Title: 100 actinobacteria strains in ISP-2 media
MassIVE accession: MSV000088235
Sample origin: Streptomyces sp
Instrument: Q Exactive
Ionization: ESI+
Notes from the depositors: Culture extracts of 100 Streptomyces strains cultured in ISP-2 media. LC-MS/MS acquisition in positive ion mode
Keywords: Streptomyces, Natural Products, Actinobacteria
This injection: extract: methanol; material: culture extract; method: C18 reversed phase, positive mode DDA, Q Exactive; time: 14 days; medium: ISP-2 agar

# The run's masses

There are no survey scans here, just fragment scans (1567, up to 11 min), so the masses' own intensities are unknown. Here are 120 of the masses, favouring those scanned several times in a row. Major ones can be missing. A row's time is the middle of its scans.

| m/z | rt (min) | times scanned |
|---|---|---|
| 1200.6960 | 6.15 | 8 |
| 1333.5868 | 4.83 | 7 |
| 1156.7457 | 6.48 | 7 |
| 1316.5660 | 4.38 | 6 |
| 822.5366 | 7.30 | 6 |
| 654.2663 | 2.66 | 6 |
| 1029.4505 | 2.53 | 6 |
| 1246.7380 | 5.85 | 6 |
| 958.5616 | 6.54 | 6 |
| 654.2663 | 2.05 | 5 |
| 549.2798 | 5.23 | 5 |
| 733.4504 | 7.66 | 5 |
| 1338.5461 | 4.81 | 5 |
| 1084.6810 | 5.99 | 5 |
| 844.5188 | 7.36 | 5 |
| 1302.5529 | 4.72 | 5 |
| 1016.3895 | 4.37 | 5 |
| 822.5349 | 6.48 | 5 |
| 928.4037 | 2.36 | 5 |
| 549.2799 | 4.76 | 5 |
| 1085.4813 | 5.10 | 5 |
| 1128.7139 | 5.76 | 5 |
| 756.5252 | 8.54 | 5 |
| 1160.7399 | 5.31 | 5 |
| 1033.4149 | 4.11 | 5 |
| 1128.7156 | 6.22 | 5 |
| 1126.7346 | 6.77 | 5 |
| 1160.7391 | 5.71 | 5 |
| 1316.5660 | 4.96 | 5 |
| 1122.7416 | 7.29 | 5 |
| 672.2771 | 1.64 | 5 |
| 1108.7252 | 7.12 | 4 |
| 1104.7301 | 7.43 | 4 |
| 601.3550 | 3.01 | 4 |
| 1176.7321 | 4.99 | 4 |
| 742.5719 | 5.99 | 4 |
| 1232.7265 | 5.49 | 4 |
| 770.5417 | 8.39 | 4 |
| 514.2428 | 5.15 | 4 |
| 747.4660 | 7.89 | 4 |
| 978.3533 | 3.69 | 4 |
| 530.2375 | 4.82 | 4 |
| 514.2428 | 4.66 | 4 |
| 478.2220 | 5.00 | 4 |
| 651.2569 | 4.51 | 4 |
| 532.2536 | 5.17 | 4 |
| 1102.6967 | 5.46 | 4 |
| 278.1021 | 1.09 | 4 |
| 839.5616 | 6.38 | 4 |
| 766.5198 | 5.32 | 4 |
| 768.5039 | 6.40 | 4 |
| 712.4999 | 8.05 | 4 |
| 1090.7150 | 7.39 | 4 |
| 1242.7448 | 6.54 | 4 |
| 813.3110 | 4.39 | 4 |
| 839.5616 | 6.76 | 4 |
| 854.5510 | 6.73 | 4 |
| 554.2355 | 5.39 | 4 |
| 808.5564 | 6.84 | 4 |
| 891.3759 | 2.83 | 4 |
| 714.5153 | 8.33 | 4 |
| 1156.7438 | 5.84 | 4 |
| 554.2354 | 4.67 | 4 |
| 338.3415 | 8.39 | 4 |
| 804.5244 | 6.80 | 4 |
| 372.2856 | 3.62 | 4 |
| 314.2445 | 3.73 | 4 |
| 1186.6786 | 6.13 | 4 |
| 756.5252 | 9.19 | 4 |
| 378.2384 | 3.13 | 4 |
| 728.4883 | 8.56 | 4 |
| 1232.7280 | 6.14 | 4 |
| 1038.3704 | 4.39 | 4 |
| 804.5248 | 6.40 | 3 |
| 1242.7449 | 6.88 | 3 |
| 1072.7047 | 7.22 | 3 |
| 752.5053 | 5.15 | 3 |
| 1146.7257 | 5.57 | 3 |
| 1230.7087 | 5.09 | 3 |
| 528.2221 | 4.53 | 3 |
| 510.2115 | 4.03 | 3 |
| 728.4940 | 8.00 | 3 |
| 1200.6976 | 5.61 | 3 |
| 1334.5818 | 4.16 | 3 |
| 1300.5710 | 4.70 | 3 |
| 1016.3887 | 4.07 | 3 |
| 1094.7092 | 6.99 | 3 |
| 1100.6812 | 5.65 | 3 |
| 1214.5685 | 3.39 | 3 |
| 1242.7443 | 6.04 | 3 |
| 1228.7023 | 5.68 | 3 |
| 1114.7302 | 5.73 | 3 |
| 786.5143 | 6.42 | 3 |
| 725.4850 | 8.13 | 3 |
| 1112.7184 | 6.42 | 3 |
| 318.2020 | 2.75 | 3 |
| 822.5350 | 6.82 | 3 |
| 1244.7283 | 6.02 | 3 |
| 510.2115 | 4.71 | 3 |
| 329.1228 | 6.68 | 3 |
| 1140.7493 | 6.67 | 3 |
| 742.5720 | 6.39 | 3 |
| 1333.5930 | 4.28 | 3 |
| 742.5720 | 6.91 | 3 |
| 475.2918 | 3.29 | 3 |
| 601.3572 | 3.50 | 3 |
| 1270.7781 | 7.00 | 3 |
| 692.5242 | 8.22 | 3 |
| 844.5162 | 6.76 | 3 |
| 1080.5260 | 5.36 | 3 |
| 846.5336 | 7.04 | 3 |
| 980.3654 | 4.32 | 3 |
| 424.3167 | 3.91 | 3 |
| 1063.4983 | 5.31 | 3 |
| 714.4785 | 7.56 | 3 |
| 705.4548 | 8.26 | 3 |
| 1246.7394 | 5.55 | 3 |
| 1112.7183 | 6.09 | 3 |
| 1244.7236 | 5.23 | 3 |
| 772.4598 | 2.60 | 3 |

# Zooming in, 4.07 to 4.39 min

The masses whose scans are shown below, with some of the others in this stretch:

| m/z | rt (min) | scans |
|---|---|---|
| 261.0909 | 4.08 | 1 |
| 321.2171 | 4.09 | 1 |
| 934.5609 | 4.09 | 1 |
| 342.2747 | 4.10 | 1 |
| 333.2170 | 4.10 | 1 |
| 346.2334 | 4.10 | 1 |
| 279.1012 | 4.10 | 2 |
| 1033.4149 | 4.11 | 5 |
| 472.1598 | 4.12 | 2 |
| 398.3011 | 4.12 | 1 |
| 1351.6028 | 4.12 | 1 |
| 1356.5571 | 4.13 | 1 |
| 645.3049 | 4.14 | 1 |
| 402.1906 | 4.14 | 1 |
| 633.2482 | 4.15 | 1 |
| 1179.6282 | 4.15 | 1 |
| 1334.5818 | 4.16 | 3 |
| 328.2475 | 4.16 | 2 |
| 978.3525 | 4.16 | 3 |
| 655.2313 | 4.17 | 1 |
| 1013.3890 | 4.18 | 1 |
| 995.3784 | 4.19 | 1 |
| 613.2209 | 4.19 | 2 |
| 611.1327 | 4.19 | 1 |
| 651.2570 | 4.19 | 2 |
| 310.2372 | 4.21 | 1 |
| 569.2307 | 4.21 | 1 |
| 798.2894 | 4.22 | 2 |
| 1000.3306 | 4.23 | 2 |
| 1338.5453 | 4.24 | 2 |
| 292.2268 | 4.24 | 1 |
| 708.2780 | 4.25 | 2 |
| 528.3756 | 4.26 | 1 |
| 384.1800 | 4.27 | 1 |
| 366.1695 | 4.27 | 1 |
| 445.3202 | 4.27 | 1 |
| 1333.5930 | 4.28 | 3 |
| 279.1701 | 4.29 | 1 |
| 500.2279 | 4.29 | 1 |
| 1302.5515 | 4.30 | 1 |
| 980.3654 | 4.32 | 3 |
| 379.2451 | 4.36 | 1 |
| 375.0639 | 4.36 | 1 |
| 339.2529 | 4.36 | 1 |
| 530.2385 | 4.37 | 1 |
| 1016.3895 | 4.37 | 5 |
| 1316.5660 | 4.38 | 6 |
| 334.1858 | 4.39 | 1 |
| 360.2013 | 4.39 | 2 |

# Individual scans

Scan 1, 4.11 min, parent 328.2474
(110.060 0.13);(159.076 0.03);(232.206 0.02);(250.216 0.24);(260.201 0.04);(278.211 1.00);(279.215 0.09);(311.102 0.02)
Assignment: Best ion formula, uncertain: C18H34NO4+.
Fragment ions: m/z 110.060 C6H8NO+; m/z 250.216 C16H28NO+ (loss of C2H6O3); m/z 278.211 C17H28NO2+

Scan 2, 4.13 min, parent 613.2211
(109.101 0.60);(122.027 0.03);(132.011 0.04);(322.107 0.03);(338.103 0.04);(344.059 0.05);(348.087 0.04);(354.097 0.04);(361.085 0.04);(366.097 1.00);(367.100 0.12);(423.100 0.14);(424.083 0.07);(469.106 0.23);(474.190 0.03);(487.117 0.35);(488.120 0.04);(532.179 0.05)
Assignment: Small ions: 109.101 C8H13+. Formula candidates: C31H37N2O9S+, score 0.25.

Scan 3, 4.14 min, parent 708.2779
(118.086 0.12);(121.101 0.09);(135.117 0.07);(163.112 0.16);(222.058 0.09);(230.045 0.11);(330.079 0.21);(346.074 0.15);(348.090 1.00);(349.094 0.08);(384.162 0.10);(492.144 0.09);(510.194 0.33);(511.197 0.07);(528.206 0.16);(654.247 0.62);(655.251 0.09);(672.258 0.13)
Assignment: Mass differences fit 2 H2O to 672.258, 3 H2O to 654.247. Small ions: 163.112 C11H15O+, 135.117 C10H15+, 121.101 C9H13+, 118.086 C5H12NO2+. Formula candidates: C39H43NNaO10+, score 0.19.

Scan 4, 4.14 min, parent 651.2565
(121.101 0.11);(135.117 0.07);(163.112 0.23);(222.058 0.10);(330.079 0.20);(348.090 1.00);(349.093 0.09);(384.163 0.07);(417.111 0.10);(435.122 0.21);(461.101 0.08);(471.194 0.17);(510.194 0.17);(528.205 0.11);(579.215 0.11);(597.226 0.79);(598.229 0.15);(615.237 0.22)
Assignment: Best ion formula, uncertain: C31H43N2O11S+. Another ion of the same compound would help confirm this.
Fragment ions: m/z 121.101 C9H13+; m/z 135.117 C10H15+; m/z 163.112 C11H15O+; m/z 222.058 C11H12NO2S+; m/z 330.079 C17H16NO4S+; m/z 348.090 C17H18NO5S+; m/z 384.163 C22H26NO3S+; m/z 417.111 C20H21N2O6S+; m/z 435.122 C20H23N2O7S+; m/z 461.101 C21H21N2O8S+ (loss of C10H22O3); m/z 471.194 C25H31N2O5S+ (loss of C6H12O6); m/z 510.194 C28H32NO6S+; m/z 528.205 C28H34NO7S+ (loss of C3H9NO4); m/z 579.215 C31H35N2O7S+; m/z 597.226 C31H37N2O8S+ (loss of 3 H2O); m/z 615.237 C31H39N2O9S+ (loss of 2 H2O)

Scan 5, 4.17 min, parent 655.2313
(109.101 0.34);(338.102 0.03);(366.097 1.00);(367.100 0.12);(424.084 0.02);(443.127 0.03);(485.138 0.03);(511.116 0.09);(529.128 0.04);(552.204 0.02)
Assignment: Ion C31H40N2NaO10S+, likely [M+Na]+ of C31H40N2O10S; structure open. Another ion of the same compound would help confirm this.
Fragment ions: m/z 109.101 C8H13+

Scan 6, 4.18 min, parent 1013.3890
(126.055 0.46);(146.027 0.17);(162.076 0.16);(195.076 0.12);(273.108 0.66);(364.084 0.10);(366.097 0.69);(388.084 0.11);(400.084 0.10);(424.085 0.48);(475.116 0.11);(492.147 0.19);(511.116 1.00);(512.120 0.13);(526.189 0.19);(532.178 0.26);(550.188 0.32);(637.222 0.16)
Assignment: Small ions: 162.076 C6H12NO4+, 126.055 C6H8NO2+.

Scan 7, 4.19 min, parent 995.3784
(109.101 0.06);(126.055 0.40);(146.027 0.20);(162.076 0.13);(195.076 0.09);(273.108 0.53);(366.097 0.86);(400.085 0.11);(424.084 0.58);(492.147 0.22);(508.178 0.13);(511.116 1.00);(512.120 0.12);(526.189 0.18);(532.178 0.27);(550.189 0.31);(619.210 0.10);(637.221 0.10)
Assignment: Small ions: 162.076 C6H12NO4+, 126.055 C6H8NO2+, 109.101 C8H13+.

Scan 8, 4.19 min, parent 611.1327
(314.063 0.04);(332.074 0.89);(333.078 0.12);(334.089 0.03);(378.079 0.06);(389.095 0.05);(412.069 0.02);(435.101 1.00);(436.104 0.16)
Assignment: Mass differences fit C6H8O6 to 435.101. Formula candidates: C29H27N2O11S+, score 0.31.

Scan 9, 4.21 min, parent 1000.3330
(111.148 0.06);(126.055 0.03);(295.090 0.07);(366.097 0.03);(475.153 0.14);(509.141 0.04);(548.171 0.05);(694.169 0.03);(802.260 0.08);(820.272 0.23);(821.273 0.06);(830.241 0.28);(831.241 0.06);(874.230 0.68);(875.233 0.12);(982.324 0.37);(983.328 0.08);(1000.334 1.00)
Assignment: Mass differences fit H2O to 982.324, C6H12O6 to 820.272.

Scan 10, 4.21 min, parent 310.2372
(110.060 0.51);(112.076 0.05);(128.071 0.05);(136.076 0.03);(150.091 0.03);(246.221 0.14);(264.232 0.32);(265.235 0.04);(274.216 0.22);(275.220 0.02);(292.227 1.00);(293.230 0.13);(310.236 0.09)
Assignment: Ion formula C18H32NO3+; adduct and structure open.
Fragment ions: m/z 110.060 C6H8NO+; m/z 112.076 C6H10NO+ (loss of C12H22O2); m/z 128.071 C6H10NO2+ (loss of C12H22O); m/z 246.221 C17H28N+ (loss of CH2O2 + H2O); m/z 264.232 C17H30NO+ (loss of CH2O2); m/z 274.216 C18H28NO+ (loss of 2 H2O); m/z 292.227 C18H30NO2+ (loss of H2O); m/z 310.236 C18H32NO3+ precursor

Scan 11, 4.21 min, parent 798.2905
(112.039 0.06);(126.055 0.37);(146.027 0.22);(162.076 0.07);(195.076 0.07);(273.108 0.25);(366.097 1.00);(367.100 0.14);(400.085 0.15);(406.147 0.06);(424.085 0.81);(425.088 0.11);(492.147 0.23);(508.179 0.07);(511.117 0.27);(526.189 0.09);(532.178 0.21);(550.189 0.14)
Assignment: Small ions: 162.076 C6H12NO4+, 126.055 C6H8NO2+, 112.039 C5H6NO2+.

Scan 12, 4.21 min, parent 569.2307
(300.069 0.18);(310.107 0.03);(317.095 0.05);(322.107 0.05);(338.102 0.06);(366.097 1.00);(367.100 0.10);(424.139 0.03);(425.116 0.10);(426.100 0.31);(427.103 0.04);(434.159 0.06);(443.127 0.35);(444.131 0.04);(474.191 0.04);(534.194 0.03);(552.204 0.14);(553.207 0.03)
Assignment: Mass differences fit NH3 to 552.204. Formula candidates: C30H37N2O7S+, score 0.50.

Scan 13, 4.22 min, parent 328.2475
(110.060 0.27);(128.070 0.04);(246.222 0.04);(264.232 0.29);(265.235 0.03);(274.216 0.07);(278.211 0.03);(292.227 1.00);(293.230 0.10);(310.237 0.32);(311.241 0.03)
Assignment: Ion C18H34NO4+, likely [M+H]+ of C18H33NO4; structure open.
Fragment ions: m/z 110.060 C6H8NO+; m/z 246.222 C17H28N+; m/z 264.232 C17H30NO+ (loss of CH2O2 + H2O); m/z 274.216 C18H28NO+ (loss of 3 H2O); m/z 292.227 C18H30NO2+ (loss of 2 H2O); m/z 310.237 C18H32NO3+ (loss of H2O)

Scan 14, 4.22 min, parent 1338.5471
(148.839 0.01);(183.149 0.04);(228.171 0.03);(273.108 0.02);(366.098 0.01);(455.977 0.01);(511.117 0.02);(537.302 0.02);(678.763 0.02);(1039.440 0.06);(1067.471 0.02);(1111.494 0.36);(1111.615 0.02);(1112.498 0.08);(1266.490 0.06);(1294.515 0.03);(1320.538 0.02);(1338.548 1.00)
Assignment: Ion C62H81N11NaO21+, likely [M+Na]+ of C62H81N11O21; structure open. Another ion of the same compound would help confirm this.
Fragment ions: m/z 183.149 C10H19N2O+; m/z 228.171 C11H22N3O2+; m/z 1266.490 C58H73N11NaO20+ (loss of C4H8O); m/z 1294.515 C61H77N9NaO21+ (loss of CH4N2); m/z 1320.538 C62H79N11NaO20+ (loss of H2O); m/z 1338.548 C62H81N11NaO21+ precursor

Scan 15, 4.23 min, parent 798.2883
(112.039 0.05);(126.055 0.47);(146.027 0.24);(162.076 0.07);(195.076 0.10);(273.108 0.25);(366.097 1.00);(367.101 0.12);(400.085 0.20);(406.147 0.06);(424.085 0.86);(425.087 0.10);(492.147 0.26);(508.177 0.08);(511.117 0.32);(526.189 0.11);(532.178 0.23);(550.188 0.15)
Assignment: Small ions: 162.076 C6H12NO4+, 126.055 C6H8NO2+, 112.039 C5H6NO2+.

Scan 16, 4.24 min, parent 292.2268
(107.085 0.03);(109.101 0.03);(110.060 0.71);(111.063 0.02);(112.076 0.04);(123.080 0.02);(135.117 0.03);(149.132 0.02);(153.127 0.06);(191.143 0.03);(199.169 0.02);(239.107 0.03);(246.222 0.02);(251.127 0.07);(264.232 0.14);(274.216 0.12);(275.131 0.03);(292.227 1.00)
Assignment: Elutes with scan 13, and the two masses fit one molecule, C18H33NO4, as [M+H]+ there and [M+H-2H2O]+ here. The ion is then C18H30NO2+.
Fragment ions: m/z 109.101 C8H13+ (loss of C10H17NO2); m/z 110.060 C6H8NO+ (loss of C12H22O); m/z 112.076 C6H10NO+ (loss of C12H20O); m/z 135.117 C10H15+ (loss of C8H15NO2); m/z 153.127 C10H17O+ (loss of C8H13NO); m/z 191.143 C13H19O+ (loss of C5H11NO); m/z 264.232 C17H30NO+ (loss of CO); m/z 274.216 C18H28NO+ (loss of H2O); m/z 292.227 C18H30NO2+ precursor

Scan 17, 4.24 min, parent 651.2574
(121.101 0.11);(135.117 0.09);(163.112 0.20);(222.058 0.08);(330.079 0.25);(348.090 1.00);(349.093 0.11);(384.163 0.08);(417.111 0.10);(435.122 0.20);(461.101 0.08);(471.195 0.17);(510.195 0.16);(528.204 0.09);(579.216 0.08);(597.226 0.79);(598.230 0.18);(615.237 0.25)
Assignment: Mass differences fit 2 H2O to 615.237, 3 H2O to 597.226, C6H12O6 to 471.195. Small ions: 163.112 C11H15O+, 135.117 C10H15+, 121.101 C9H13+. Formula candidates: C31H43N2O11S+, score 0.26.

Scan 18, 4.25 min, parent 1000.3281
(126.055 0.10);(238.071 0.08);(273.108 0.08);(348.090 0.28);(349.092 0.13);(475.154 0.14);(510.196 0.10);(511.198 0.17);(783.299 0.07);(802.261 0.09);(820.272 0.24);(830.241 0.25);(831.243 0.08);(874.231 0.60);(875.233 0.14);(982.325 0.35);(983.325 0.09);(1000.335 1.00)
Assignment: Small ions: 126.055 C6H8NO2+.

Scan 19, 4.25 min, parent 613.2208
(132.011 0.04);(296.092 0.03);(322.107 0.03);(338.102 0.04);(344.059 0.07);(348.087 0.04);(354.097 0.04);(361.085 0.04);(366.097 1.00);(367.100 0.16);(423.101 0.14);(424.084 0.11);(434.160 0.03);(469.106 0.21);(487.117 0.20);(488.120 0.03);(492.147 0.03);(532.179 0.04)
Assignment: Formula candidates: C31H37N2O9S+, score 0.44.

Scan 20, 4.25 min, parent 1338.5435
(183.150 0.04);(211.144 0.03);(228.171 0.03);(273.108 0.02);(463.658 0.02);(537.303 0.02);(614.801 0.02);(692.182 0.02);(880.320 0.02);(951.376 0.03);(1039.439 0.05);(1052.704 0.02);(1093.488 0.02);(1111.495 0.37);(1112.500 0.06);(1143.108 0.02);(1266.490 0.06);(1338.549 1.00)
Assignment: Best ion formula, uncertain: C62H81N11NaO21+. Another ion of the same compound would help confirm this.
Fragment ions: m/z 183.150 C10H19N2O+; m/z 211.144 C11H19N2O2+; m/z 273.108 C11H17N2O6+; m/z 1338.549 C62H81N11NaO21+ precursor

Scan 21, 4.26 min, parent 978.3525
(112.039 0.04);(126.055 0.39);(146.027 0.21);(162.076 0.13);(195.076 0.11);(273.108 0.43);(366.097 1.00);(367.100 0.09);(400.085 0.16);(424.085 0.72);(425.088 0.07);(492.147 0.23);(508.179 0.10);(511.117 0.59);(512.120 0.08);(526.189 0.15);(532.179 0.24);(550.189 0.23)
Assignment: Small ions: 162.076 C6H12NO4+, 126.055 C6H8NO2+.

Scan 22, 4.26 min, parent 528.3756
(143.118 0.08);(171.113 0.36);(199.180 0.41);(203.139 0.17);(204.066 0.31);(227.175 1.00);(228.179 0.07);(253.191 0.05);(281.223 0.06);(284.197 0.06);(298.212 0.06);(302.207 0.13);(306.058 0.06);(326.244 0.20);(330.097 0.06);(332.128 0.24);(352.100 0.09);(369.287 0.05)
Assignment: Ion C26H50N5O6+, likely [M+H]+ of C26H49N5O6; structure open. Class: Carboxylic acids and derivatives.
Fragment ions: m/z 143.118 C7H15N2O+; m/z 171.113 C8H15N2O2+; m/z 199.180 C11H23N2O+; m/z 203.139 C9H19N2O3+; m/z 204.066 C11H10NO3+; m/z 227.175 C12H23N2O2+; m/z 253.191 C14H25N2O2+; m/z 281.223 C16H29N2O2+; m/z 284.197 C14H26N3O3+; m/z 298.212 C15H28N3O3+; m/z 302.207 C14H28N3O4+; m/z 326.244 C17H32N3O3+; m/z 369.287 C19H37N4O3+ (loss of C7H13NO3)

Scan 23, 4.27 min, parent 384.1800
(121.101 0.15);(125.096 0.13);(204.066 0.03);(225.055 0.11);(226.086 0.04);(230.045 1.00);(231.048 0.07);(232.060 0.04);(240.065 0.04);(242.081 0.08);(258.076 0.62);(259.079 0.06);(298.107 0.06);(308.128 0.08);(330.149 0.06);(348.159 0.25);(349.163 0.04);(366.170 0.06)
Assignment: Ion formula C22H26NO5+; adduct and structure open.
Fragment ions: m/z 121.101 C9H13+; m/z 125.096 C8H13O+; m/z 225.055 C14H9O3+ (loss of C8H17NO2); m/z 226.086 C14H12NO2+ (loss of C8H14O3); m/z 230.045 C12H8NO4+ (loss of C10H18O); m/z 232.060 C12H10NO4+ (loss of C10H16O); m/z 242.081 C14H12NO3+ (loss of C8H14O2); m/z 258.076 C14H12NO4+ (loss of C8H14O); m/z 298.107 C17H16NO4+ (loss of C5H10O); m/z 308.128 C19H18NO3+ (loss of C3H8O2); m/z 330.149 C22H20NO2+ (loss of 3 H2O); m/z 348.159 C22H22NO3+ (loss of 2 H2O); m/z 366.170 C22H24NO4+ (loss of H2O)

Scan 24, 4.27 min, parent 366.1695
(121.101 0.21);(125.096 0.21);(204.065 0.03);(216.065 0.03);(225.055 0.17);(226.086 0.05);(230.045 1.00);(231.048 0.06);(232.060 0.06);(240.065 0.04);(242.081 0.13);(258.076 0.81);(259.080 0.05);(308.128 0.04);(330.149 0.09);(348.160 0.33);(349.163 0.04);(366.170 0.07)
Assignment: Ion formula C22H24NO4+; adduct and structure open.
Fragment ions: m/z 121.101 C9H13+; m/z 125.096 C8H13O+; m/z 225.055 C14H9O3+ (loss of C8H15NO); m/z 226.086 C14H12NO2+ (loss of C8H12O2); m/z 230.045 C12H8NO4+ (loss of C10H16); m/z 232.060 C12H10NO4+ (loss of C10H14); m/z 240.065 C14H10NO3+ (loss of C8H14O); m/z 242.081 C14H12NO3+ (loss of C8H12O); m/z 258.076 C14H12NO4+ (loss of C8H12); m/z 308.128 C19H18NO3+ (loss of C3H6O); m/z 330.149 C22H20NO2+ (loss of 2 H2O); m/z 348.160 C22H22NO3+ (loss of H2O); m/z 366.170 C22H24NO4+ precursor

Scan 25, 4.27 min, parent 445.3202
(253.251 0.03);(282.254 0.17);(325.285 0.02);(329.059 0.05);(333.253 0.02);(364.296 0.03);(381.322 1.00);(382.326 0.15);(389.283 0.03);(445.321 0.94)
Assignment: Formula candidates: C22H45N4O3S+, score 0.08.

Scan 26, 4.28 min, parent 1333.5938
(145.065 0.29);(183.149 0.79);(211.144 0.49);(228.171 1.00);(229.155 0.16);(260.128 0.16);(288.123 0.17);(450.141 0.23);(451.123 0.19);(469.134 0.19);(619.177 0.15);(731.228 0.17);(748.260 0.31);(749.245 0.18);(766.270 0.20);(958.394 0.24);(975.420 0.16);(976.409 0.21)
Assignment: Elutes with scan 14, and the two masses fit one molecule, C62H81N11O21, as [M+Na]+ there and [M+NH4]+ here. So this ion is probably C62H85N12O21+.
Fragment ions: m/z 145.065 C10H9O+; m/z 183.149 C10H19N2O+; m/z 211.144 C11H19N2O2+; m/z 228.171 C11H22N3O2+; m/z 229.155 C11H21N2O3+; m/z 260.128 C15H18NO3+

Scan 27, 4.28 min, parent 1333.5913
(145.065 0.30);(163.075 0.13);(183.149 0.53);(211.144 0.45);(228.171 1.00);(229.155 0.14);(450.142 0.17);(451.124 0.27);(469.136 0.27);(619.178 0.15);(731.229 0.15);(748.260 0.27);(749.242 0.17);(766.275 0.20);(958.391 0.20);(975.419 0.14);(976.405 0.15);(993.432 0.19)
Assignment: Elutes with scan 14, and the two masses fit one molecule, C62H81N11O21, as [M+Na]+ there and [M+NH4]+ here. The ion is then C62H85N12O21+.
Fragment ions: m/z 145.065 C10H9O+; m/z 163.075 C10H11O2+; m/z 183.149 C10H19N2O+; m/z 211.144 C11H19N2O2+; m/z 228.171 C11H22N3O2+; m/z 229.155 C11H21N2O3+

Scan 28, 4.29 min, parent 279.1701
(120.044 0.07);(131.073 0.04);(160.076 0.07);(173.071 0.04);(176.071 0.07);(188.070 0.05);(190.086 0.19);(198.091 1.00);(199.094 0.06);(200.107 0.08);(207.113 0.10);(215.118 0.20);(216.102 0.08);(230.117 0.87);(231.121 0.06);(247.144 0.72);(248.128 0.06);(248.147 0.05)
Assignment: Best ion formula, uncertain: C15H23N2O3+.
Fragment ions: m/z 120.044 C7H6NO+ (loss of C8H17NO2); m/z 160.076 C10H10NO+ (loss of C5H13NO2); m/z 176.071 C10H10NO2+ (loss of C5H13NO); m/z 190.086 C11H12NO2+ (loss of C4H11NO); m/z 198.091 C13H12NO+; m/z 200.107 C13H14NO+; m/z 207.113 C11H15N2O2+ (loss of C4H8O); m/z 215.118 C13H15N2O+; m/z 216.102 C13H14NO2+; m/z 230.117 C14H16NO2+; m/z 247.144 C14H19N2O2+ (loss of CH4O); m/z 248.128 C14H18NO3+ (loss of CH5N)

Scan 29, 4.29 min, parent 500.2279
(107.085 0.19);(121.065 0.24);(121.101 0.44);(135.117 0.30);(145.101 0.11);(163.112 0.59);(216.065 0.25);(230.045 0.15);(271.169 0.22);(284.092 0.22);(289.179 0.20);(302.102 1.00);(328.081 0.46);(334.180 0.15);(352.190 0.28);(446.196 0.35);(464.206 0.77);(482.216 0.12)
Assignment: Best ion formula, uncertain: C27H34NO8+.
Fragment ions: m/z 107.085 C8H11+; m/z 121.065 C8H9O+; m/z 121.101 C9H13+; m/z 135.117 C10H15+; m/z 145.101 C11H13+; m/z 163.112 C11H15O+; m/z 216.065 C12H10NO3+; m/z 230.045 C12H8NO4+; m/z 271.169 C18H23O2+; m/z 284.092 C16H14NO4+; m/z 289.179 C18H25O3+; m/z 302.102 C16H16NO5+ (loss of C11H18O3); m/z 328.081 C17H14NO6+ (loss of C10H20O2); m/z 334.180 C22H24NO2+ (loss of C5H10O6); m/z 352.190 C22H26NO3+ (loss of C5H8O5); m/z 446.196 C27H28NO5+ (loss of 3 H2O); m/z 464.206 C27H30NO6+ (loss of 2 H2O); m/z 482.216 C27H32NO7+ (loss of H2O)

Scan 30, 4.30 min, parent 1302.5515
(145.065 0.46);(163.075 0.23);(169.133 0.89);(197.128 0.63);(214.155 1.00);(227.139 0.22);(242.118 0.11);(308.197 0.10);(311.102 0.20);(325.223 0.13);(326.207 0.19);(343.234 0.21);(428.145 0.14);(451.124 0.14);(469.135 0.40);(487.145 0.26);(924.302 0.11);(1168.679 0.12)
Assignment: Small ions: 169.133 C9H17N2O+.

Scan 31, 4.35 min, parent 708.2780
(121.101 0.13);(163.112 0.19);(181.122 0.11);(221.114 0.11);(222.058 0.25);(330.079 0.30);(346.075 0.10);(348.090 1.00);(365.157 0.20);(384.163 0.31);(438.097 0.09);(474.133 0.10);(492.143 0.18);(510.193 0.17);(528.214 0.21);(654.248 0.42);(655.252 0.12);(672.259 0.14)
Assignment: Mass differences fit 3 H2O to 654.248, C6H12O6 to 528.214. Small ions: 163.112 C11H15O+, 121.101 C9H13+. Formula candidates: C27H47N3NaO17+, score 0.10.

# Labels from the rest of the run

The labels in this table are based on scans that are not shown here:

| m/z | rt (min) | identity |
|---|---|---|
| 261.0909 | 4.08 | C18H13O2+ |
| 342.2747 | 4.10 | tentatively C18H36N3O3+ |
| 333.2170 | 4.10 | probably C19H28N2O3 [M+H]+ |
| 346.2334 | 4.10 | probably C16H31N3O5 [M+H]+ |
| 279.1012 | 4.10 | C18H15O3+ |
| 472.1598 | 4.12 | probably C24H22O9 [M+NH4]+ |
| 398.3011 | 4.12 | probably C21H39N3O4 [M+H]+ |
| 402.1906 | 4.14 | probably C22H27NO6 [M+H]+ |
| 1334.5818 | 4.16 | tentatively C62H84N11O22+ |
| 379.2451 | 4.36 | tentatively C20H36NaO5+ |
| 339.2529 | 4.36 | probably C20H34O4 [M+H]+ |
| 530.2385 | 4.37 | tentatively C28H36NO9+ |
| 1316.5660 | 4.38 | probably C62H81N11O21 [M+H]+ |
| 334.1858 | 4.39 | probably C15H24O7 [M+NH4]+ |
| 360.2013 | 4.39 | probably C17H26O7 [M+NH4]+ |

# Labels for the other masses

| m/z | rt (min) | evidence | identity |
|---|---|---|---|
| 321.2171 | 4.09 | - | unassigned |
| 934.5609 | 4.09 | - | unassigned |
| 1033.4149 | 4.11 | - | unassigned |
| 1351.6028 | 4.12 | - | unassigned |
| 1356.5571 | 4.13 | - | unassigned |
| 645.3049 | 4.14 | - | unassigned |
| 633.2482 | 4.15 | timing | probably [M+H]+ of the molecule that gives 655.2313 (C31H40N2O10S) |
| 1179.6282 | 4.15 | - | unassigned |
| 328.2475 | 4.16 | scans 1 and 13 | probably C18H33NO4 [M+H]+ |
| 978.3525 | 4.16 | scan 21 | unassigned |
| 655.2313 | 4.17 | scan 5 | probably C31H40N2O10S [M+Na]+ |
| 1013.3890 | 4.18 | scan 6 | unassigned |
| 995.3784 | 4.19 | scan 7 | unassigned |
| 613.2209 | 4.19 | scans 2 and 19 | unassigned |
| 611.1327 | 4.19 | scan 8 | unassigned |
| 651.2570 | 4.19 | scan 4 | tentatively C31H43N2O11S+ |
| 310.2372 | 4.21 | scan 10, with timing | probably [M+H-H2O]+ of the molecule that gives 328.2475 (C18H33NO4) |
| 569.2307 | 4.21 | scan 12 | unassigned |
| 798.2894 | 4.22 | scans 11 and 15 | unassigned |
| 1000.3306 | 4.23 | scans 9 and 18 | unassigned |
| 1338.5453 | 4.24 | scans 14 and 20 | probably C62H81N11O21 [M+Na]+ |
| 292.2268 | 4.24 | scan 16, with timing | probably [M+H-2H2O]+ of the molecule that gives 328.2475 (C18H33NO4) |
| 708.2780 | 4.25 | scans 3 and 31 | unassigned |
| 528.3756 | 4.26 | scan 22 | probably C26H49N5O6 [M+H]+ |
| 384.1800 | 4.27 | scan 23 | C22H26NO5+ |
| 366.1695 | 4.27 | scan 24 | C22H24NO4+ |
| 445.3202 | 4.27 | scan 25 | unassigned |
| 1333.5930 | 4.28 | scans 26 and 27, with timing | probably [M+NH4]+ of the molecule that gives 1338.5453 (C62H81N11O21) |
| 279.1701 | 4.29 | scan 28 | tentatively C15H23N2O3+ |
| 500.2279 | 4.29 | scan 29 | tentatively C27H34NO8+ |
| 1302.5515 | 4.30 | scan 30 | unassigned |
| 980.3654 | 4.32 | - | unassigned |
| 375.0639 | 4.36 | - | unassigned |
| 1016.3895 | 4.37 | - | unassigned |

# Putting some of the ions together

- At 4.16 min, 3 masses probably come from one molecule, C18H33NO4: 328.2475 [M+H]+, 310.2372 [M+H-H2O]+ and 292.2268 [M+H-2H2O]+.
- At 4.17 min, 2 masses probably come from one molecule, C31H40N2O10S: 655.2313 [M+Na]+ and 633.2482 [M+H]+.
- At 4.24 min, 2 masses probably come from one molecule, C62H81N11O21: 1338.5453 [M+Na]+ and 1333.5930 [M+NH4]+.